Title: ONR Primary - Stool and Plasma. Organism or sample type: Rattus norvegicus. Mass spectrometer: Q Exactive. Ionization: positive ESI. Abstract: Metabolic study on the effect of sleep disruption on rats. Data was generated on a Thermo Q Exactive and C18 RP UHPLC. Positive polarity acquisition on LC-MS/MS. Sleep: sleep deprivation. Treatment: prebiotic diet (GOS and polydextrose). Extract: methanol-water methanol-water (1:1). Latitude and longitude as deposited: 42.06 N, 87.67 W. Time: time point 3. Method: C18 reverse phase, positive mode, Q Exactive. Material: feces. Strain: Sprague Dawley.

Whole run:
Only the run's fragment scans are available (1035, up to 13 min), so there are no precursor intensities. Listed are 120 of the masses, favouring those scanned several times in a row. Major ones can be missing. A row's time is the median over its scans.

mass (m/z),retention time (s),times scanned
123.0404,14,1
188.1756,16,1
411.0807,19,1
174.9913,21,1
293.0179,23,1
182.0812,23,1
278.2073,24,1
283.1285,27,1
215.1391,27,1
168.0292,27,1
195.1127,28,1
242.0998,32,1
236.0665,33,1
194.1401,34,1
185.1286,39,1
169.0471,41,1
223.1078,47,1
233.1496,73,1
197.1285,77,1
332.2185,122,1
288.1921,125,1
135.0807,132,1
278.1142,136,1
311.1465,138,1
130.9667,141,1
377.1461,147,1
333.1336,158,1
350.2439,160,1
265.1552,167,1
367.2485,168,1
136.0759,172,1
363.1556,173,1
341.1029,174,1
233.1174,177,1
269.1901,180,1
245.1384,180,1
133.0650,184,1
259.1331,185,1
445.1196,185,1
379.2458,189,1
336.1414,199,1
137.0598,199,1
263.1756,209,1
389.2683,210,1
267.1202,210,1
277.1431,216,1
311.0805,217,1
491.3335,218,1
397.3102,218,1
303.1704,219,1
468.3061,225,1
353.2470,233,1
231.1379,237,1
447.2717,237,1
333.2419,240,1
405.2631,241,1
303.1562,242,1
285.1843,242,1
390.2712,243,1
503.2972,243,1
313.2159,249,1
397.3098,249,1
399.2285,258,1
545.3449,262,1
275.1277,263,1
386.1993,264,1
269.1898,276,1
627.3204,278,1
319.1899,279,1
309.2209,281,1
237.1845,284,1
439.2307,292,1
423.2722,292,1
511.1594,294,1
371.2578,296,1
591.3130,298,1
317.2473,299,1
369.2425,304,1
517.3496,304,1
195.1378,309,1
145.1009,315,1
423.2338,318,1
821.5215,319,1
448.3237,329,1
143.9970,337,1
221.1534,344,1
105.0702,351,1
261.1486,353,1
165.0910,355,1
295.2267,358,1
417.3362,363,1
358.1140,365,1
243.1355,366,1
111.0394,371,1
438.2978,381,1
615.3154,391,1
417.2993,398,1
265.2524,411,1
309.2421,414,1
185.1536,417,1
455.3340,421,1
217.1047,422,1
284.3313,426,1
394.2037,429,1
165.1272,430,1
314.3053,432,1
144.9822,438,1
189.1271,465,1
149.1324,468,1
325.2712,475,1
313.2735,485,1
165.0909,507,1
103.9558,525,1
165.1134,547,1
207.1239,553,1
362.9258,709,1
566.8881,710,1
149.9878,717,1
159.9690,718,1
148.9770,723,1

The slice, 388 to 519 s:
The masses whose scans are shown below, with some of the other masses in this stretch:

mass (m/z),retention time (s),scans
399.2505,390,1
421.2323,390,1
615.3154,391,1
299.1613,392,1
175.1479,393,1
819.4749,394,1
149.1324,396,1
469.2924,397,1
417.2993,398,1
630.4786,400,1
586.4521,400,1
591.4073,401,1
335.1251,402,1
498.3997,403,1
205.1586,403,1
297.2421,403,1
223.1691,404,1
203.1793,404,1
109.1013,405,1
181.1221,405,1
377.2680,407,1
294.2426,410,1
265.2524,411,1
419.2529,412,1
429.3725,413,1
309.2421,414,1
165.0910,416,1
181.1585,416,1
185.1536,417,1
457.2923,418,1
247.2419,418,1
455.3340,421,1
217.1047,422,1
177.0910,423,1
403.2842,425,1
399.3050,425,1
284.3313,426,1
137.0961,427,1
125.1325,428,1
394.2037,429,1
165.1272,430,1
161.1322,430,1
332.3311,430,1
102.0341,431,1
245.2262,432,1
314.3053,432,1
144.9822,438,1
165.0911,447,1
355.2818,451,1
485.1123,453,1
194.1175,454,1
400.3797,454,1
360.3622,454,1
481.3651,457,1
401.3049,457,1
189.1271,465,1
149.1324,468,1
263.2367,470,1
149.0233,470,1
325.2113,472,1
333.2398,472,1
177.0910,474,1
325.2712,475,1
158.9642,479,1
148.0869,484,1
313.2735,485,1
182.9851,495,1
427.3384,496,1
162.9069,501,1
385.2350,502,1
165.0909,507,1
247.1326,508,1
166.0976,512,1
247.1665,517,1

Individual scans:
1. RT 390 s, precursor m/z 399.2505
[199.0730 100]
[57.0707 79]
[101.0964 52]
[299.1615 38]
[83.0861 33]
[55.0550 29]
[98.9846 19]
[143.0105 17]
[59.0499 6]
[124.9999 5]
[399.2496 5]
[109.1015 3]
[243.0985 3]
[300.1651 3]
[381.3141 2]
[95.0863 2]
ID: Tri(butoxyethyl)phosphate, CCCCOCCOP(=O)(OCCOCCCC)OCCOCCCC; C18H39O7P, [M+H]+. No standard was run. Class: Organic phosphoric acids and derivatives.
Structure candidates for C18H39O7P [M+H]+, most likely first:
- 0.97 Tri(butoxyethyl)phosphate, CCCCOCCOP(=O)(OCCOCCCC)OCCOCCCC
- 0.03 not listed
Peak assignments:
- 399.2496 = C18H40O7P+ (precursor)
- 299.1615 = C12H28O6P+ (piece *OP(=O)(OCCOCCCC)OCCOCCCC)
- 199.0730 = C6H16O5P+
- 143.0105 = C2H8O5P+
- 124.9999 = C2H6O4P+
- 101.0964 = C6H13O+ (piece *CCOCCCC)
- 98.9846 = H4O4P+
- 83.0861 = C6H11+
- 59.0499 = C3H7O+
- 57.0707 = C4H9+ (piece *CCCC)
- 55.0550 = C4H7+

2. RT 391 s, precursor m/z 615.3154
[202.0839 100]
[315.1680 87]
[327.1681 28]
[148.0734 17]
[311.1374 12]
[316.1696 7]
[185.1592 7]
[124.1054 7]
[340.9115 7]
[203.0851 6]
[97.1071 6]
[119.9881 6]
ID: Ion C33H44N4NaO6+, likely [M+Na]+ of C33H44N4O6; structure open. Class: Tetrapyrroles and derivatives.
Structure candidates for C33H44N4O6 [M+Na]+, most likely first:
- 0.14 C=CC1=C(C)C(Cc2[nH]c(CC3=C(CCC(=O)O)C(C)C(=CC4NC(=O)C(C)C4CC)N3)c(CCC(=O)O)c2C)NC1=O
- 0.86 not listed
Peak assignments:
- 311.1374 = C16H20N2NaO3+
- 202.0839 = C10H13NNaO2+
- 148.0734 = C7H11NNaO+

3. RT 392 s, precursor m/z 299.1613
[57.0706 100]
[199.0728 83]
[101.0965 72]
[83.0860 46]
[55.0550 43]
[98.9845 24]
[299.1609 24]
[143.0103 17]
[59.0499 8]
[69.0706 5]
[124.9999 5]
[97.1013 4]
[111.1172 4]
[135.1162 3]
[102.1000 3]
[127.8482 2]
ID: C12H27O6P, seen as [M+H]+. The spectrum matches Bis(2-butoxyethyl) hydrogen phosphate, CCCCOCCOP(=O)(O)OCCOCCCC (MSI level 2).
Peak assignments:
- 299.1609 = C12H28O6P+ (precursor)
- 199.0728 = C6H16O5P+ (piece *OP(=O)(O)OCCOCCCC)
- 143.0103 = C2H8O5P+
- 101.0965 = C6H13O+ (piece *CCOCCCC)
- 98.9845 = H4O4P+
- 83.0860 = C6H11+
- 59.0499 = C3H7O+
- 57.0706 = C4H9+ (piece *CCCC)
- 55.0550 = C4H7+

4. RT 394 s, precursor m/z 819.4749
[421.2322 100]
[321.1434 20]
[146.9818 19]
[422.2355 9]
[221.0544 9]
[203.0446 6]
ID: Comes out with scan 1, and together they fit one molecule, C18H39O7P, as [M+H]+ there and [2M+Na]+ here. The ion is then C36H78NaO14P2+.
Peak assignments:
- 421.2322 = C18H39NaO7P+
- 321.1434 = C12H27NaO6P+
- 221.0544 = C6H15NaO5P+

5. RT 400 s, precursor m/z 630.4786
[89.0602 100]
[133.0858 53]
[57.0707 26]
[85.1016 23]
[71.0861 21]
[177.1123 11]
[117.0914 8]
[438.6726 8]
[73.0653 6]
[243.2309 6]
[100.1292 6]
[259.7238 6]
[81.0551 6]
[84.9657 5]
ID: [M+NH4]+ of C31H64O11; a weak lead is CCCCCCCCCCCOCCOCCOCCOCCOCCOCCOCCOCCOCCOCCO or something close to it. Class: Organooxygen compounds.
Peak assignments:
- 177.1123 = C8H17O4+
- 133.0858 = C6H13O3+
- 117.0914 = C6H13O2+
- 89.0602 = C4H9O2+
- 85.1016 = C6H13+
- 73.0653 = C4H9O+
- 71.0861 = C5H11+
- 57.0707 = C4H9+

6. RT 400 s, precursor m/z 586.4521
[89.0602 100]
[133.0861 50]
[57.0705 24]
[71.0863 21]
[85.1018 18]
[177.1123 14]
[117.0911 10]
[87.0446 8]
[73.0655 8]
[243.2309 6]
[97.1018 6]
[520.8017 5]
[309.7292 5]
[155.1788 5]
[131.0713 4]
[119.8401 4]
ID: [M+NH4]+ of C29H60O10; a weak lead is CCCCCCCCCCCOCCOCCOCCOCCOCCOCCOCCOCCOCCO or something close to it. Class: Organooxygen compounds.
Peak assignments:
- 177.1123 = C8H17O4+
- 155.1788 = C11H23+
- 133.0861 = C6H13O3+
- 131.0713 = C6H11O3+
- 117.0911 = C6H13O2+
- 97.1018 = C7H13+
- 89.0602 = C4H9O2+
- 87.0446 = C4H7O2+
- 85.1018 = C6H13+
- 73.0655 = C4H9O+
- 71.0863 = C5H11+
- 57.0705 = C4H9+

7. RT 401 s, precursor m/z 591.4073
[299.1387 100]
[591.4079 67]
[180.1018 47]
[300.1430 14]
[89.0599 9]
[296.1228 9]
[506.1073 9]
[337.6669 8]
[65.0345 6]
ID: Appears at about the same time as scan 6, and the two masses fit one molecule, C29H60O10, as [M+NH4]+ there and [M+Na]+ here. That would make the ion C29H60NaO10+.

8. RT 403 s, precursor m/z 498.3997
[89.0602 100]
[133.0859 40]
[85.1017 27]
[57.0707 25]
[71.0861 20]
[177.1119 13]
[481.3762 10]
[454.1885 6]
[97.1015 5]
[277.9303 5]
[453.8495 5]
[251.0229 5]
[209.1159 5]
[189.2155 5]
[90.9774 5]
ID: [M+NH4]+ of C25H52O8; a weak lead is CCCCCCCCCCCOCCOCCOCCOCCOCCOCCOCCO or something close to it. Class: Organooxygen compounds.
Peak assignments:
- 177.1119 = C8H17O4+
- 133.0859 = C6H13O3+
- 97.1015 = C7H13+
- 89.0602 = C4H9O2+
- 85.1017 = C6H13+
- 71.0861 = C5H11+
- 57.0707 = C4H9+

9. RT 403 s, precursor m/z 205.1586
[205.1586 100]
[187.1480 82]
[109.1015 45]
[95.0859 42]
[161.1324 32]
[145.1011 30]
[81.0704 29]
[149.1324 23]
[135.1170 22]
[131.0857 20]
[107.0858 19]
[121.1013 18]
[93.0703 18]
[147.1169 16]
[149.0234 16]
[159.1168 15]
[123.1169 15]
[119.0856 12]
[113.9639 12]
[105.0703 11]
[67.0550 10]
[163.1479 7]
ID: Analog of b-Caryophyllene oxide (C=C1CCC2OC2(C)CCC2C1CC2(C)C); mass difference -16.0313, -CH4. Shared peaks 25, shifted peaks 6. That gives C14H20O ([M+H]+). The scaffold is a hypothesis.
Peak assignments:
- 205.1586 = C14H21O+ (precursor)
- 187.1480 = C14H19+ (loss of H2O)
- 163.1479 = C12H19+ (loss of C2H2O)
- 161.1324 = C12H17+ (loss of C2H4O)
- 159.1168 = C12H15+ (loss of C2H6O)
- 149.1324 = C11H17+ (loss of C3H4O)
- 147.1169 = C11H15+ (loss of C3H6O)
- 145.1011 = C11H13+ (loss of C3H8O)
- 135.1170 = C10H15+ (loss of C4H6O)
- 131.0857 = C10H11+ (loss of C4H10O)
- 123.1169 = C9H15+ (loss of C5H6O)
- 121.1013 = C9H13+ (loss of C5H8O)
- 119.0856 = C9H11+ (loss of C5H10O)
- 109.1015 = C8H13+ (loss of C6H8O)
- 107.0858 = C8H11+ (loss of C6H10O)
- 105.0703 = C8H9+
- 95.0859 = C7H11+
- 93.0703 = C7H9+
- 81.0704 = C6H9+
- 67.0550 = C5H7+

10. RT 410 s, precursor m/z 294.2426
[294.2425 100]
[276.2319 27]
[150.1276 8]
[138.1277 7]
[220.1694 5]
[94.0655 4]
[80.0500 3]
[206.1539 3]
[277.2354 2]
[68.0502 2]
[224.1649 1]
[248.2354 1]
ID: Ion C18H32NO2+, likely [M+H]+ of C18H31NO2; structure open.
Peak assignments:
- 294.2425 = C18H32NO2+ (precursor)
- 276.2319 = C18H30NO+ (loss of H2O)
- 224.1649 = C13H22NO2+ (loss of C5H10)
- 220.1694 = C14H22NO+ (loss of C4H10O)
- 206.1539 = C13H20NO+ (loss of C5H12O)
- 150.1276 = C10H16N+
- 138.1277 = C9H16N+
- 94.0655 = C6H8N+
- 80.0500 = C5H6N+
- 68.0502 = C4H6N+

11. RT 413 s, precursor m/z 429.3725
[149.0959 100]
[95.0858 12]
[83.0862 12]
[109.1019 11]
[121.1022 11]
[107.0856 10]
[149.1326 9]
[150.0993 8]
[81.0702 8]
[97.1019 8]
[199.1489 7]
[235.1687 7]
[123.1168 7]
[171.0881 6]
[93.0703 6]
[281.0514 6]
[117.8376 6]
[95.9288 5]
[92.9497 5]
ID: Ion formula C29H49O2+; adduct and structure open.
Peak assignments:
- 235.1687 = C15H23O2+
- 199.1489 = C15H19+
- 149.1326 = C11H17+
- 149.0959 = C10H13O+
- 123.1168 = C9H15+
- 121.1022 = C9H13+
- 109.1019 = C8H13+
- 107.0856 = C8H11+
- 97.1019 = C7H13+
- 95.0858 = C7H11+
- 93.0703 = C7H9+
- 83.0862 = C6H11+
- 81.0702 = C6H9+

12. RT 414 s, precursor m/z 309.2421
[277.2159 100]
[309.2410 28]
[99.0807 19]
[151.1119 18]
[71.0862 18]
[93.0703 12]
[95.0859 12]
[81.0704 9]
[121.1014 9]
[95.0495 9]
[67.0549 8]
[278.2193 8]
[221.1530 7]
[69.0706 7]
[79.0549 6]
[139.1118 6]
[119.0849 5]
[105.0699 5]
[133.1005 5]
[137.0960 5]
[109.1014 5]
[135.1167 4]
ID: Ion C19H33O3+, likely [M+H]+ of C19H32O3; structure open.
Peak assignments:
- 309.2410 = C19H33O3+ (precursor)
- 277.2159 = C18H29O2+ (loss of CH4O)
- 221.1530 = C14H21O2+ (loss of C5H12O)
- 151.1119 = C10H15O+
- 139.1118 = C9H15O+
- 137.0960 = C9H13O+
- 135.1167 = C10H15+
- 133.1005 = C10H13+
- 121.1014 = C9H13+
- 119.0849 = C9H11+
- 109.1014 = C8H13+
- 105.0699 = C8H9+
- 99.0807 = C6H11O+
- 95.0859 = C7H11+
- 95.0495 = C6H7O+
- 93.0703 = C7H9+
- 81.0704 = C6H9+
- 79.0549 = C6H7+
- 71.0862 = C5H11+
- 69.0706 = C5H9+
- 67.0549 = C5H7+

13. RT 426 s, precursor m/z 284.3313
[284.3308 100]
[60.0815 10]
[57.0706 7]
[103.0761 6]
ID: Ion formula C19H42N+; adduct and structure open. Class: Organonitrogen compounds.
Peak assignments:
- 284.3308 = C19H42N+ (precursor)
- 60.0815 = C3H10N+
- 57.0706 = C4H9+

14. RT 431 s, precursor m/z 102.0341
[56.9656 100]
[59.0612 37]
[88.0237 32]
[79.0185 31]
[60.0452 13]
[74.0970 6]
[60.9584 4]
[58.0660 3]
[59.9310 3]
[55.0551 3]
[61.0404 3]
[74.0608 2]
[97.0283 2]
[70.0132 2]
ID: Formula: undetermined. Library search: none.

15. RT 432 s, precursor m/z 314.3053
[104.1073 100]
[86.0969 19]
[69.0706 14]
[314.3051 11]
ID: Ion C19H40NO2+, likely [M+H]+ of C19H39NO2; structure open.
Structure candidates for C19H39NO2 [M+H]+, most likely first:
- 0.16 N-[(2R)-1-hydroxy-3-methylbutan-2-yl]tetradecanamide, CCCCCCCCCCCCCC(=O)NC(CO)C(C)C
- 0.84 not listed
Peak assignments:
- 314.3051 = C19H40NO2+ (precursor)
- 104.1073 = C5H14NO+
- 86.0969 = C5H12N+
- 69.0706 = C5H9+

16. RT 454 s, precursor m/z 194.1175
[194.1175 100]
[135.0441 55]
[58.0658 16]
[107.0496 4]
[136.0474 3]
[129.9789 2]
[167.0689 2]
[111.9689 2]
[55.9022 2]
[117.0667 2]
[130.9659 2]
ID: Tentatively (4-carboxyphenyl)methyl-trimethylazanium, C[N+](C)(C)Cc1ccc(C(=O)O)cc1 (C11H16NO2, [M]+).
Structure candidates for C11H16NO2 [M]+, most likely first:
- 0.58 (4-carboxyphenyl)methyl-trimethylazanium, C[N+](C)(C)Cc1ccc(C(=O)O)cc1
- 0.06 (3-carboxyphenyl)methyl-trimethylazanium, C[N+](C)(C)Cc1cccc(C(=O)O)c1
- 0.36 not listed
Peak assignments:
- 194.1175 = C11H16NO2+ (precursor)
- 135.0441 = C8H7O2+ (loss of C3H9N)
- 107.0496 = C7H7O+ (loss of C4H9NO)
- 58.0658 = C3H8N+

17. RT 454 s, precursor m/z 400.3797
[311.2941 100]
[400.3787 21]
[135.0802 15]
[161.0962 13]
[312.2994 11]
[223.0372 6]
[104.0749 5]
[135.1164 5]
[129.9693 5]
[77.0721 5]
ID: Ion formula C24H50NO3+; adduct and structure open. A better scan would help confirm this.
Structure candidates for C24H50NO3 [M]+, most likely first:
- 0.38 2-hydroxyethyl-dimethyl-(2-octadecanoyloxyethyl)azanium, CCCCCCCCCCCCCCCCCC(=O)OCC[N+](C)(C)CCO
- 0.62 not listed
Peak assignments:
- 400.3787 = C24H50NO3+ (precursor)
- 311.2941 = C20H39O2+ (loss of C4H11NO)
- 135.1164 = C10H15+
- 135.0802 = C9H11O+

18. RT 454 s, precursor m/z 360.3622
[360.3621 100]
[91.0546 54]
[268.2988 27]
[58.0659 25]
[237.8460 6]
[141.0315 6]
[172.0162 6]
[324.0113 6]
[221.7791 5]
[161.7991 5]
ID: Ion C25H46N+, likely [M]+ of C25H46N; structure open. Class: Benzene and substituted derivatives. A better scan would help confirm this.
Structure candidates for C25H46N [M]+, most likely first:
- 0.40 (4-ethylphenyl)methyl-dimethyl-tetradecylazanium, CCCCCCCCCCCCCC[N+](C)(C)Cc1ccc(CC)cc1
- 0.11 Cetalkonium, CCCCCCCCCCCCCCCC[N+](C)(C)Cc1ccccc1
- 0.49 not listed
Peak assignments:
- 360.3621 = C25H46N+ (precursor)
- 91.0546 = C7H7+
- 58.0659 = C3H8N+

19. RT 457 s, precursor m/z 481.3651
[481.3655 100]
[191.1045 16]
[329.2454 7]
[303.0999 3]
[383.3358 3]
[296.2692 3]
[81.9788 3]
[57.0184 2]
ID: Tentative composition C30H50NaO3+. A better scan would help confirm this.
Peak assignments:
- 481.3655 = C30H50NaO3+ (precursor)
- 329.2454 = C20H34NaO2+
- 191.1045 = C10H16NaO2+

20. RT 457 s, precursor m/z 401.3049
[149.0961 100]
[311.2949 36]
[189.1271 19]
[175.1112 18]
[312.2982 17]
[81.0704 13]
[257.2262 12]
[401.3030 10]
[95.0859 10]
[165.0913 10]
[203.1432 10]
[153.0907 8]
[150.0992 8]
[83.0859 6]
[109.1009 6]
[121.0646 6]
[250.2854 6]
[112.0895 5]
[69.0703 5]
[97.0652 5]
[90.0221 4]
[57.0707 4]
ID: Ion C26H41O3+, likely [M+H]+ of C26H40O3; structure open.
Peak assignments:
- 401.3030 = C26H41O3+ (precursor)
- 257.2262 = C19H29+
- 203.1432 = C14H19O+
- 189.1271 = C13H17O+
- 175.1112 = C12H15O+
- 165.0913 = C10H13O2+
- 153.0907 = C9H13O2+
- 149.0961 = C10H13O+
- 121.0646 = C8H9O+
- 109.1009 = C8H13+
- 97.0652 = C6H9O+
- 95.0859 = C7H11+
- 83.0859 = C6H11+
- 81.0704 = C6H9+
- 69.0703 = C5H9+
- 57.0707 = C4H9+

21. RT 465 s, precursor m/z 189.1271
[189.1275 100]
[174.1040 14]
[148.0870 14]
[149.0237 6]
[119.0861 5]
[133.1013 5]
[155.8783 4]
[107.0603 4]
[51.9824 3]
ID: Tentative composition C13H17O+.

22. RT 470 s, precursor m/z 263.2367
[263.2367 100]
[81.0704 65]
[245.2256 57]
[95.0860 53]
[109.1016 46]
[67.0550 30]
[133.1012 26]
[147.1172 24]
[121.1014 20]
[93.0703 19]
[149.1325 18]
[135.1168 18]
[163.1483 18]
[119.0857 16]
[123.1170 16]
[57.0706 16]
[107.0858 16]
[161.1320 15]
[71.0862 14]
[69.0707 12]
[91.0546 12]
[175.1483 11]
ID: Ion formula C18H31O+; adduct and structure open. Class: Fatty Acyls.
Peak assignments:
- 263.2367 = C18H31O+ (precursor)
- 175.1483 = C13H19+ (loss of C5H12O)
- 163.1483 = C12H19+
- 161.1320 = C12H17+
- 149.1325 = C11H17+
- 147.1172 = C11H15+
- 135.1168 = C10H15+
- 133.1012 = C10H13+
- 123.1170 = C9H15+
- 121.1014 = C9H13+
- 119.0857 = C9H11+
- 109.1016 = C8H13+
- 107.0858 = C8H11+
- 95.0860 = C7H11+
- 93.0703 = C7H9+
- 91.0546 = C7H7+
- 81.0704 = C6H9+
- 71.0862 = C5H11+
- 69.0707 = C5H9+
- 67.0550 = C5H7+
- 57.0706 = C4H9+

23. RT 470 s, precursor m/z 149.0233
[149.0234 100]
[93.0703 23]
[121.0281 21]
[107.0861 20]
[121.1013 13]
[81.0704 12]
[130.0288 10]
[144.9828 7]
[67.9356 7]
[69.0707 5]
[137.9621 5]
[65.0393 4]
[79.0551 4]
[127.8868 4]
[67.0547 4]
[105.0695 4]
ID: Tentative composition C8H5O3+.

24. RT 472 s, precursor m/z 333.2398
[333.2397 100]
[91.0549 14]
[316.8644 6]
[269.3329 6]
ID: A weak lead: FA 18:2;O methyl ester, C19H34O3, [M+Na]+. This ion alone may not settle the call.
Peak assignments:
- 333.2397 = C19H34NaO3+ (precursor)
- 91.0549 = C7H7+

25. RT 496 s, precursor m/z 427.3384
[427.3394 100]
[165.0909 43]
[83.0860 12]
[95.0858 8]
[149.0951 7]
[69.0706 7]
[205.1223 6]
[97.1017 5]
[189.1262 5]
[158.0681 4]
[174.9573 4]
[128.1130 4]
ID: Fragments with one fitting formula: 97.1017 C7H13+, 95.0858 C7H11+, 83.0860 C6H11+, 69.0706 C5H9+. Formula: undetermined. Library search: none.

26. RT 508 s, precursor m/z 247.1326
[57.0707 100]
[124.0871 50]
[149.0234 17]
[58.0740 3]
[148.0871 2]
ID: Tentative composition C15H19O3+.
Peak assignments:
- 149.0234 = C8H5O3+ (loss of C7H14)
- 57.0707 = C4H9+

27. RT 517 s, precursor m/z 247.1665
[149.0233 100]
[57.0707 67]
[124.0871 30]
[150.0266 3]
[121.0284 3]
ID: Ion formula C12H19N6+; adduct and structure open. A better scan would help confirm this. Some main peaks are unassigned, so the spectrum may be mixed.

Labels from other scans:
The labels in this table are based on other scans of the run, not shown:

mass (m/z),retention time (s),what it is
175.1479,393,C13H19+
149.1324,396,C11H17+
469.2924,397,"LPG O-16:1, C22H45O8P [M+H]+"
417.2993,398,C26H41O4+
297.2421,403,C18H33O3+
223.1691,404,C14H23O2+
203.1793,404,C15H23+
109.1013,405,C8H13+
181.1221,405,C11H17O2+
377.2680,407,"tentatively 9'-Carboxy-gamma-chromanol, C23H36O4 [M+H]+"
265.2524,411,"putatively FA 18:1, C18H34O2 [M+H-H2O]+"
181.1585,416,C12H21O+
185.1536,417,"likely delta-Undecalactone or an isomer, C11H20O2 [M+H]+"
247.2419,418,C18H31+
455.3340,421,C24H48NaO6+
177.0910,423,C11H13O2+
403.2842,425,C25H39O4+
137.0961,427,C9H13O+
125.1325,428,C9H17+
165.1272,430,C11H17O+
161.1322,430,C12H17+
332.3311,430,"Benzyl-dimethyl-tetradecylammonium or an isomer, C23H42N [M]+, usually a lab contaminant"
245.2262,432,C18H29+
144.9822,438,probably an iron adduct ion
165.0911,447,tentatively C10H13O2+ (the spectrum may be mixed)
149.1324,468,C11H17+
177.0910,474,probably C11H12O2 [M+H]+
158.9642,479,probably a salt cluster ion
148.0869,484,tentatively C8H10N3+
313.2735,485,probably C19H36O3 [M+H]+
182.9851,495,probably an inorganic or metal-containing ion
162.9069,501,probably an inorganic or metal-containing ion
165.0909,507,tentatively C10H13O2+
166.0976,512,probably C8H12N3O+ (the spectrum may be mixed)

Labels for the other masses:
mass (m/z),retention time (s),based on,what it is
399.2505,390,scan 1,"Tri(butoxyethyl)phosphate, C18H39O7P [M+H]+, usually a lab contaminant"
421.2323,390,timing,"probably [M+Na]+ of the molecule that gives 399.2505 (Tri(butoxyethyl)phosphate), usually a lab contaminant"
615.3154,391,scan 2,probably C33H44N4O6 [M+Na]+
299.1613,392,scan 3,"putatively Bis(2-butoxyethyl) hydrogen phosphate, C12H27O6P [M+H]+, usually a lab contaminant"
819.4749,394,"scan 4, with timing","probably [2M+Na]+ of the molecule that gives 399.2505 (Tri(butoxyethyl)phosphate), usually a lab contaminant"
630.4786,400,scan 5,"tentatively CCCCCCCCCCCOCCOCCOCCOCCOCCOCCOCCOCCOCCOCCO or an isomer, C31H64O11 [M+NH4]+, usually a lab contaminant"
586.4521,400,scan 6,"tentatively CCCCCCCCCCCOCCOCCOCCOCCOCCOCCOCCOCCOCCO or an isomer, C29H60O10 [M+NH4]+, usually a lab contaminant"
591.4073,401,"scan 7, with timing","probably [M+Na]+ of the molecule that gives 586.4521 (tentatively CCCCCCCCCCCOCCOCCOCCOCCOCCOCCOCCOCCOCCO or an isomer), usually a lab contaminant"
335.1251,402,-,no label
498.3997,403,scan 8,"tentatively CCCCCCCCCCCOCCOCCOCCOCCOCCOCCOCCO or an isomer, C25H52O8 [M+NH4]+, usually a lab contaminant"
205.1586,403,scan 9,probably C14H20O [M+H]+
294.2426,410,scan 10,probably C18H31NO2 [M+H]+
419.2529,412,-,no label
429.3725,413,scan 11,C29H49O2+
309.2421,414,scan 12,probably C19H32O3 [M+H]+
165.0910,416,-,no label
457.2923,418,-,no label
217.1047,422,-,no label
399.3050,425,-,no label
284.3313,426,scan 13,C19H42N+
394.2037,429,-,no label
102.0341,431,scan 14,no label
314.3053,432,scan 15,probably C19H39NO2 [M+H]+
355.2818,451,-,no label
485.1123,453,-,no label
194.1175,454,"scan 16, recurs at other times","tentatively (4-carboxyphenyl)methyl-trimethylazanium, C11H16NO2 [M]+, usually a lab contaminant (perhaps background, or a peak's tail)"
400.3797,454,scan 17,probably C24H50NO3+
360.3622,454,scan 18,probably C25H46N [M]+
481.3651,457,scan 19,tentatively C30H50NaO3+
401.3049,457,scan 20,probably C26H40O3 [M+H]+
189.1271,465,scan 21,tentatively C13H17O+
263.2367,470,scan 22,C18H31O+
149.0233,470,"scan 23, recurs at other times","tentatively C8H5O3+ (perhaps background, or a peak's tail)"
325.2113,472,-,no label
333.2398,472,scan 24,"tentatively FA 18:2;O methyl ester, C19H34O3 [M+Na]+"
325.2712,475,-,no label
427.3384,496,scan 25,no label
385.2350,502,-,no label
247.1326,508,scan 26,tentatively C15H19O3+
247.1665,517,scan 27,probably C12H19N6+ (the spectrum may be mixed)

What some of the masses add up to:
- At 390 s, 3 masses probably come from one molecule, Tri(butoxyethyl)phosphate (C18H39O7P), usually a lab contaminant: 399.2505 [M+H]+, 421.2323 [M+Na]+ and 819.4749 [2M+Na]+.
- At 400 s, 2 masses probably come from one molecule, tentatively CCCCCCCCCCCOCCOCCOCCOCCOCCOCCOCCOCCOCCO or an isomer (C29H60O10), usually a lab contaminant: 586.4521 [M+NH4]+ and 591.4073 [M+Na]+.